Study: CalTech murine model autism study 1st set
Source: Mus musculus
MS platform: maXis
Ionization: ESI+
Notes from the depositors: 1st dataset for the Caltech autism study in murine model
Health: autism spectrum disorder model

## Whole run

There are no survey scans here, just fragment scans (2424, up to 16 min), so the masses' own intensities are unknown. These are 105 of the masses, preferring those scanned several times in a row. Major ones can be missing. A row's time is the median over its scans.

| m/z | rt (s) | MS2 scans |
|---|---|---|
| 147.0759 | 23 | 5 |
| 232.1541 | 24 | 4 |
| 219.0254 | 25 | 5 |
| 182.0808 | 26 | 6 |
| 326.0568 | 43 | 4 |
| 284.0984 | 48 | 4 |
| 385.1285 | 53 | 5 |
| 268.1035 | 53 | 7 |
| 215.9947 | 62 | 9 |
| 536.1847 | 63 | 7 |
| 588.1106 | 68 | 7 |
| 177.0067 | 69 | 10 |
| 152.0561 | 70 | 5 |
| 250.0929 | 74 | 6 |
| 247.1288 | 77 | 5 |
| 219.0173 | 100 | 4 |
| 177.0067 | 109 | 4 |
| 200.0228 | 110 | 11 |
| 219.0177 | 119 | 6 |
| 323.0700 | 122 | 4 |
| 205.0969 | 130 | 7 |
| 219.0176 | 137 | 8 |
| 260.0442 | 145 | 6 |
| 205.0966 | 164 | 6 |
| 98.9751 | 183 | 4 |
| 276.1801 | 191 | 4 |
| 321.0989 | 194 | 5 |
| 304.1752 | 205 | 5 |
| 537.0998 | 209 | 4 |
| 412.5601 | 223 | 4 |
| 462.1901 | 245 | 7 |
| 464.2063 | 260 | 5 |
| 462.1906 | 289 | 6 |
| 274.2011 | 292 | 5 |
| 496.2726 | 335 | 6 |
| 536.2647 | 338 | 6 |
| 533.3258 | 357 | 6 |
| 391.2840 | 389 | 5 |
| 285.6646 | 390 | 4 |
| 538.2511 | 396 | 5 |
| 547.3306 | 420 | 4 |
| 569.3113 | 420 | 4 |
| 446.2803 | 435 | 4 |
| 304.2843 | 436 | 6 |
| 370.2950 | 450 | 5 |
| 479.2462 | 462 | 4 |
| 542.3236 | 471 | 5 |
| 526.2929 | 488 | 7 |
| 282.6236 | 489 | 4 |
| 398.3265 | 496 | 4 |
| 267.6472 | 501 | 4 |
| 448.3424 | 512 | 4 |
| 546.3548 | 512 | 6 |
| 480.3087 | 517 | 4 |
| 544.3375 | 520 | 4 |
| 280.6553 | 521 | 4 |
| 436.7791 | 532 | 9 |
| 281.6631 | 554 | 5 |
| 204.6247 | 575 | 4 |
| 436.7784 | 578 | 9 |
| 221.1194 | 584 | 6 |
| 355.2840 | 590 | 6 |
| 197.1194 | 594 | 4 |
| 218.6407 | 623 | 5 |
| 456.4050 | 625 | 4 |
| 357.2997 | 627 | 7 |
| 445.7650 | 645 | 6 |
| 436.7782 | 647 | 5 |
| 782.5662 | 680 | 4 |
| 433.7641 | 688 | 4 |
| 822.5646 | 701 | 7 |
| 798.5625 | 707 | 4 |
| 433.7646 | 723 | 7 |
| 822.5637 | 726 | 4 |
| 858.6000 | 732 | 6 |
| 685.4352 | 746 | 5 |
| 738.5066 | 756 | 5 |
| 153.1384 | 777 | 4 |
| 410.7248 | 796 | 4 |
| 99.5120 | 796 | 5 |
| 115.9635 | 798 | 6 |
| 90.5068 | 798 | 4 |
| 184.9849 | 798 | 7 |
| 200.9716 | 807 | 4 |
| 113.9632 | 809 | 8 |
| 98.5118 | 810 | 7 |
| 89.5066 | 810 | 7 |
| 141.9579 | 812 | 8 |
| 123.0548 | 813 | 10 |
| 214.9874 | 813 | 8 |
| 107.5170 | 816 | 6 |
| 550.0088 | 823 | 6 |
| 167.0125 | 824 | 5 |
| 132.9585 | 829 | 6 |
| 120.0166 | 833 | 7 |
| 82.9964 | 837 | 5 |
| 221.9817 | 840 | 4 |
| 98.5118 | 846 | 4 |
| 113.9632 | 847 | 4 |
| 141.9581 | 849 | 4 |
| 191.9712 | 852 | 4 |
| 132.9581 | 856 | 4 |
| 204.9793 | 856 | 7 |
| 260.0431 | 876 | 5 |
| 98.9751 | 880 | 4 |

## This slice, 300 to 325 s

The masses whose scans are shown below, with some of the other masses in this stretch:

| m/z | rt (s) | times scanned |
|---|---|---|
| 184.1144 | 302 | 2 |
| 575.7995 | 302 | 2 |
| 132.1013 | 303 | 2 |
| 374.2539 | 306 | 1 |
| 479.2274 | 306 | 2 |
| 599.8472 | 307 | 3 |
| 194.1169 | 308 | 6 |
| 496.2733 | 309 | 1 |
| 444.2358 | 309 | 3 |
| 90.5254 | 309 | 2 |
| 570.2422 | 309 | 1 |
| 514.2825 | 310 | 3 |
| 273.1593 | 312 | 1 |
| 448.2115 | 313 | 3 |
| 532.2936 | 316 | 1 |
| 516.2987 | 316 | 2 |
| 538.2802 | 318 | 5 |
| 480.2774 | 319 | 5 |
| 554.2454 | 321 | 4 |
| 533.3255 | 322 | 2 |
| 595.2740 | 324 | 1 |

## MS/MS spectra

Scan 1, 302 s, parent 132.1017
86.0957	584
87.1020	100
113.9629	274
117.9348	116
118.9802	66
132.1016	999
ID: Neutral losses: CH2O2 to 86.0957. Likely formula C6H13NO2 ([M+H]+, ion C6H14NO2+). Likely class: Carboxylic acids and derivatives.
Structure candidates for C6H13NO2 [M+H]+, most likely first:
- 30% Leucine, CC(C)CC(N)C(=O)O
- 5% Isoleucine, CCC(C)C(N)C(=O)O
- 65% other

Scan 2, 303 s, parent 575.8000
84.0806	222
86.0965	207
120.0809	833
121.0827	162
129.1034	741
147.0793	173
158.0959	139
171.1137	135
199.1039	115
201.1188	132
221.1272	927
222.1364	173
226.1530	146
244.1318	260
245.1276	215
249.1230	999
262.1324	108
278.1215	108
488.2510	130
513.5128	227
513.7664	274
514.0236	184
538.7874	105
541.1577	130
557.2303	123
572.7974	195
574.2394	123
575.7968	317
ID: Fragments with one fitting formula: 158.0959 C11H12N+, 120.0809 C8H10N+, 86.0965 C5H12N+, 84.0806 C5H10N+. No confident formula. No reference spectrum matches.

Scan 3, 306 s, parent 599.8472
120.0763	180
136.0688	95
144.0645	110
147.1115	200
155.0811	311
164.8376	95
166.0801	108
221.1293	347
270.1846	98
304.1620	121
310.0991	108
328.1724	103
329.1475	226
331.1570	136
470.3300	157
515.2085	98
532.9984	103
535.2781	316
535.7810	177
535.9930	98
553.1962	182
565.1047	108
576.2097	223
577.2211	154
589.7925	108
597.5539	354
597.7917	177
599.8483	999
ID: Fragments with one fitting formula: 147.1115 C6H15N2O2+, 144.0645 C6H10NO3+. No confident formula. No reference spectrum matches.

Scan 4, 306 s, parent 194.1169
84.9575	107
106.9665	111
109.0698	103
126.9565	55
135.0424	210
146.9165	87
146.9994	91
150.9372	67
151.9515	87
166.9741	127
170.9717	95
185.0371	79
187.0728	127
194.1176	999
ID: Neutral losses: C3H9N to 135.0424. Tentative composition C11H16NO2+.

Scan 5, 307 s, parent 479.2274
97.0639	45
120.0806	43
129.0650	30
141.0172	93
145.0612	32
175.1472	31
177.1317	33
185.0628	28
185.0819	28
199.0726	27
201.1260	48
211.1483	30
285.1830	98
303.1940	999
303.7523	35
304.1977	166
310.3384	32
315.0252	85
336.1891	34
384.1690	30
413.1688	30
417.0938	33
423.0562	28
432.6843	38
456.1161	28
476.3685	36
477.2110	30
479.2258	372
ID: Neutral losses: C6H8O6 to 303.1940. Assigned product ions: 303.1940 C19H27O3+, 285.1830 C19H25O2+, 201.1260 C14H17O+, 141.0172 C6H5O4+. Tentative composition C25H35O9+.
Structure candidates for C25H34O9 [M+H]+, most likely first:
- 19% 4-Hadg, CC12CCC3C(CCC4=C(OC5OC(C(=O)O)C(O)C(O)C5O)C(=O)CCC43C)C1CCC2=O
- 81% other

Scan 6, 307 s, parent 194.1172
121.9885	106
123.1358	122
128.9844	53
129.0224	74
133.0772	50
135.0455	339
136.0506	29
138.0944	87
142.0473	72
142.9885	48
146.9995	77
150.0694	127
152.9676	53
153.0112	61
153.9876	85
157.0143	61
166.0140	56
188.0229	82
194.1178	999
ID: Tentative composition C11H16NO2+.

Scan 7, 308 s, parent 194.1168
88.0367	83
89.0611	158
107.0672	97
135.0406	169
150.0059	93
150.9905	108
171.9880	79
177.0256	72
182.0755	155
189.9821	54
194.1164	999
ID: Tentative composition C11H16NO2+.

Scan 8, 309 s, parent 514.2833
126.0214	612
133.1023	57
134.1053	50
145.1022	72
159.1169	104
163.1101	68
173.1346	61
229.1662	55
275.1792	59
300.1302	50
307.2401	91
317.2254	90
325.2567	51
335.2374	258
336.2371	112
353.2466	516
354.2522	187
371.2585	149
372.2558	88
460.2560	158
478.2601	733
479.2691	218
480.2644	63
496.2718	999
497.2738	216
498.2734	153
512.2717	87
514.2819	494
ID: Neutral losses: H2O to 496.2718, 2 H2O to 478.2601. Assigned ions: 496.2718 C26H42NO6S+, 478.2601 C26H40NO5S+, 126.0214 C2H8NO3S+. Likely formula C26H43NO7S ([M+H]+, ion C26H44NO7S+). Likely class: Steroids and steroid derivatives.
Structure candidates for C26H43NO7S [M+H]+, most likely first:
- 11% CC(CCC(=O)NCCS(=O)(=O)O)C1CCC2C3C(=O)C(O)C4CC(O)CCC4(C)C3CCC12C (in silico)
- 9% 7-oxo-taurodeoxycholate, CC(CCC(=O)NCCS(=O)(=O)O)C1CCC2C3C(=O)CC4CC(O)CCC4(C)C3CC(O)C12C
- 80% other

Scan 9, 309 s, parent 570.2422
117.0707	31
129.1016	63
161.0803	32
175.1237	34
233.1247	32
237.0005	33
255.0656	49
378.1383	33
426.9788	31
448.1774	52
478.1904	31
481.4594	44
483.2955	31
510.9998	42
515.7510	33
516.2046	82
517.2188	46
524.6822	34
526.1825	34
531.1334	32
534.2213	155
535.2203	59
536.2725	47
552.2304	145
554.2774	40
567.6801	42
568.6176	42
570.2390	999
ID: Neutral losses: H2O to 552.2304, 2 H2O to 534.2213. No confident formula. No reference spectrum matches.

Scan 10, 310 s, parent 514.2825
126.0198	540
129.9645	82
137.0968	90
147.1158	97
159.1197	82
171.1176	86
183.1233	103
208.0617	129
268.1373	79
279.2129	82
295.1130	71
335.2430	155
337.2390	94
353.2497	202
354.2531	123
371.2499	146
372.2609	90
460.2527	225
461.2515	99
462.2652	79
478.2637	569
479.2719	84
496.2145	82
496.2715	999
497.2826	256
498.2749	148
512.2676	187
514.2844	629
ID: Neutral losses: H2O to 496.2715, 3 H2O to 460.2527. Assigned product ions: 496.2715 C26H42NO6S+, 478.2637 C26H40NO5S+. Likely formula C26H43NO7S ([M+H]+, ion C26H44NO7S+). Likely class: Steroids and steroid derivatives.
Structure candidates for C26H43NO7S [M+H]+, most likely first:
- 11% CC(CCC(=O)NCCS(=O)(=O)O)C1CCC2C3C(=O)C(O)C4CC(O)CCC4(C)C3CCC12C (in silico)
- 9% 7-oxo-taurodeoxycholate, CC(CCC(=O)NCCS(=O)(=O)O)C1CCC2C3C(=O)CC4CC(O)CCC4(C)C3CC(O)C12C
- 80% other

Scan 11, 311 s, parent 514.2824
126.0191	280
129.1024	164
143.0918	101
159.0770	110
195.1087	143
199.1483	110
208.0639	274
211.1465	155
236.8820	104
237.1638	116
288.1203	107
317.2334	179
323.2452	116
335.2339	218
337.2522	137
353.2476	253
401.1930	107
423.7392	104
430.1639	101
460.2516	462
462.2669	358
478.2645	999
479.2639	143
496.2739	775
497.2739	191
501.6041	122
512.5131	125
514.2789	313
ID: Neutral losses: 3 H2O to 460.2516. Fragment formulas: 496.2739 C26H42NO6S+, 460.2516 C26H38NO4S+, 126.0191 C5H4NO3+. Likely formula C26H43NO7S ([M+H]+, ion C26H44NO7S+). Likely class: Steroids and steroid derivatives.
Structure candidates for C26H43NO7S [M+H]+, most likely first:
- 18% 7-oxo-taurodeoxycholate, CC(CCC(=O)NCCS(=O)(=O)O)C1CCC2C3C(=O)CC4CC(O)CCC4(C)C3CC(O)C12C
- 82% other

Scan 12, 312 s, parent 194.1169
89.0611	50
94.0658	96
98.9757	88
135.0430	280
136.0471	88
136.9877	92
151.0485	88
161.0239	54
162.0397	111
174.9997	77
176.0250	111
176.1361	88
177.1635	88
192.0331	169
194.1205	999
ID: Neutral losses: C3H9N to 135.0430. Fragments with one fitting formula: 94.0658 C6H8N+. No confident formula. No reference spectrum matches.

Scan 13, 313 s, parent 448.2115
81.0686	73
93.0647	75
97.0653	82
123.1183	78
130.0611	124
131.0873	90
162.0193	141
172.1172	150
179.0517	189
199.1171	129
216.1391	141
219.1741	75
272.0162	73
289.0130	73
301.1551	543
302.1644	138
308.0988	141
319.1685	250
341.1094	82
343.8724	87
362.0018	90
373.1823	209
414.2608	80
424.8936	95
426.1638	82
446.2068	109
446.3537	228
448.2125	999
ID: Neutral losses: C5H7NO3 to 319.1685. Fragments with one fitting formula: 97.0653 C6H9O+. No confident formula. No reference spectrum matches.

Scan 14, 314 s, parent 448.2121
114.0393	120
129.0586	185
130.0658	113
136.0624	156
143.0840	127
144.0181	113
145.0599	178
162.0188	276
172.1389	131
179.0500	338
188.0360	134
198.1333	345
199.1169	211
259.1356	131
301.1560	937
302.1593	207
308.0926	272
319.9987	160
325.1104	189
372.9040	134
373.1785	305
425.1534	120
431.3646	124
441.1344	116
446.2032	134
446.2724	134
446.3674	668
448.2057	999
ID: Neutral losses: C2H5NO2 to 373.1785. Fragments with one fitting formula: 145.0599 C5H9N2O3+. No confident formula. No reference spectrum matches.

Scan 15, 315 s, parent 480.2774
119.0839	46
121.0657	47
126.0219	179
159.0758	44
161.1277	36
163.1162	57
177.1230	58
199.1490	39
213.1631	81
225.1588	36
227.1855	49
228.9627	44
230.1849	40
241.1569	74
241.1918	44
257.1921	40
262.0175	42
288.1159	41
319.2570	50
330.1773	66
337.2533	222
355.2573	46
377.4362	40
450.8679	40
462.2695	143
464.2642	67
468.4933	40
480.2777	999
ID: Composition C26H42NO5S+; not identified further. This scan alone may not settle the call.

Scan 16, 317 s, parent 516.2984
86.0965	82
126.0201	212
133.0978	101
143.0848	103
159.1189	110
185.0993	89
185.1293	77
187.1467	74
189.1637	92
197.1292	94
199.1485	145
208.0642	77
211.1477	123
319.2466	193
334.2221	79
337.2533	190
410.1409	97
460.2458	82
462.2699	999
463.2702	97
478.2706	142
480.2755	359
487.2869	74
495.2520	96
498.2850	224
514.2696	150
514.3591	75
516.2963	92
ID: Neutral losses: H2O to 498.2850, 2 H2O to 480.2755. Peaks explained: 498.2850 C26H44NO6S+, 480.2755 C26H42NO5S+, 319.2466 C17H35O5+, 211.1477 C16H19+, 199.1485 C15H19+, 159.1189 C9H19S+. Composition C26H46NO7S+; not identified further.

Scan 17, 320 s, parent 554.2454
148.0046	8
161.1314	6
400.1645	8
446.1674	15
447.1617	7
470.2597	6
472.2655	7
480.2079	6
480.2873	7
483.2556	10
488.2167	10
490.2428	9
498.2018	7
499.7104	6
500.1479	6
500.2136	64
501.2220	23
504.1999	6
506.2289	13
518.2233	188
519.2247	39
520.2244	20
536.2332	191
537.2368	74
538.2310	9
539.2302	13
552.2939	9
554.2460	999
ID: Neutral losses: H2O to 536.2332, 2 H2O to 518.2233, 3 H2O to 500.2136. No confident formula. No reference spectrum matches.

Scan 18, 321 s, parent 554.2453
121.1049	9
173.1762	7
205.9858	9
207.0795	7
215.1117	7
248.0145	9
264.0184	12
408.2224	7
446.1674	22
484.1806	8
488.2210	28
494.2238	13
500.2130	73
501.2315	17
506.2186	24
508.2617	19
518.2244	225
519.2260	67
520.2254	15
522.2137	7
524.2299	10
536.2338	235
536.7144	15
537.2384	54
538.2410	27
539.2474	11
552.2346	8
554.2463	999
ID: Neutral losses: H2O to 536.2338, 2 H2O to 518.2244, 3 H2O to 500.2130. Ranked ion formulas (unconfirmed): C30H34F2N3O5+, score 0.17. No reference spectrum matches.

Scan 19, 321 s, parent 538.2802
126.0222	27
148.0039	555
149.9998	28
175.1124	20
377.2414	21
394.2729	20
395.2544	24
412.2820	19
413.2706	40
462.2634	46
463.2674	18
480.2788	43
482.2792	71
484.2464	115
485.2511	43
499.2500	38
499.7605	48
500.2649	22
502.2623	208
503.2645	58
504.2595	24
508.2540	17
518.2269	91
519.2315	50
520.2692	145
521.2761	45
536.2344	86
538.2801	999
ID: Neutral losses: H2O to 520.2692, 3 H2O to 484.2464. Assigned ions: 520.2692 C26H43NNaO6S+, 480.2788 C26H42NO5S+, 148.0039 C2H7NNaO3S+. Likely formula C26H45NO7S ([M+Na]+, ion C26H45NNaO7S+). Likely class: Steroids and steroid derivatives.

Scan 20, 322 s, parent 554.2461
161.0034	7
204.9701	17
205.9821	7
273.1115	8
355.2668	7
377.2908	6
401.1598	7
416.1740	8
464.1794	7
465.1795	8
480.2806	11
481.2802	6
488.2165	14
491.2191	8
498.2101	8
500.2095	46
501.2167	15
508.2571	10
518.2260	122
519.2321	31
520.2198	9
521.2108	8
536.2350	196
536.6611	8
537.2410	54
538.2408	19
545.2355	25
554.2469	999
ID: Neutral losses: H2O to 536.2350, 2 H2O to 518.2260. Ranked ion formulas (unconfirmed): C27H37N3NaO8+, score 0.27. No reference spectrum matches.

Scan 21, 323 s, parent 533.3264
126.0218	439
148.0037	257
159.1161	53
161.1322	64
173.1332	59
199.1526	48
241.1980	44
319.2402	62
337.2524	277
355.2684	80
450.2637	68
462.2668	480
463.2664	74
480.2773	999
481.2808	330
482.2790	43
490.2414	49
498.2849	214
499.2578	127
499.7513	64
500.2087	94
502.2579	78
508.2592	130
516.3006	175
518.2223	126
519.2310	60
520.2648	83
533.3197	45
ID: Elutes with scan 19, and together they fit one molecule, C26H45NO7S, as [M+Na]+ there and [M+NH4]+ here. Neutral losses: NH3 to 516.3006. Fragment formulas: 516.3006 C26H46NO7S+, 498.2849 C26H44NO6S+, 480.2773 C26H42NO5S+, 462.2668 C26H40NO4S+, 450.2637 C25H40NO4S+, 126.0218 C2H8NO3S+. [M+NH4]+ of C26H45NO7S; a weak lead is taurohyocholic acid, CC(CCC(=O)NCCS(=O)(=O)O)C1CCC2C3C(O)C(O)C4CC(O)CCC4(C)C3CCC12C or something close to it. Likely class: Steroids and steroid derivatives.
Structure candidates for C26H45NO7S [M+NH4]+, most likely first:
- 15% taurohyocholic acid, CC(CCC(=O)NCCS(=O)(=O)O)C1CCC2C3C(O)C(O)C4CC(O)CCC4(C)C3CCC12C
- 85% other

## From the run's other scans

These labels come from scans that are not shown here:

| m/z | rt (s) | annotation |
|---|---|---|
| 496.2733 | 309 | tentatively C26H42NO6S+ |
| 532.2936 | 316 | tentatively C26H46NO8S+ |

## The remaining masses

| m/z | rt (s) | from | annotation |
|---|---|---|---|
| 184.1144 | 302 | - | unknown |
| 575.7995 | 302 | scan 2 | unknown |
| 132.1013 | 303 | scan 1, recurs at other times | probably C6H13NO2 [M+H]+ (perhaps background, or a peak's tail) |
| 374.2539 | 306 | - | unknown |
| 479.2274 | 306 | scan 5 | tentatively C25H35O9+ |
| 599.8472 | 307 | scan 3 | unknown |
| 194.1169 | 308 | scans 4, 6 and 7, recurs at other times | tentatively C11H16NO2+ (perhaps background, or a peak's tail) |
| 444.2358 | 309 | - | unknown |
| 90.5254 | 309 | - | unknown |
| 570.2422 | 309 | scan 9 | unknown |
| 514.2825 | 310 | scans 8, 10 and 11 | probably C26H43NO7S [M+H]+ |
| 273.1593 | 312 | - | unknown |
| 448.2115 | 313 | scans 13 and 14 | unknown |
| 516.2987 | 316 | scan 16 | probably C26H46NO7S+ |
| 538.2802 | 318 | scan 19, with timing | probably [M+Na]+ of the molecule that gives 533.3255 (tentatively taurohyocholic acid or an isomer) |
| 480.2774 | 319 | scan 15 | probably C26H42NO5S+ |
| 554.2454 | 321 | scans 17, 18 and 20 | unknown |
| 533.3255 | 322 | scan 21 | tentatively taurohyocholic acid or an isomer, C26H45NO7S [M+NH4]+ |
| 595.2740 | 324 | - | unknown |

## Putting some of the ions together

- At 322 s, 2 masses probably come from one molecule, tentatively taurohyocholic acid or an isomer (C26H45NO7S): 533.3255 [M+NH4]+ and 538.2802 [M+Na]+.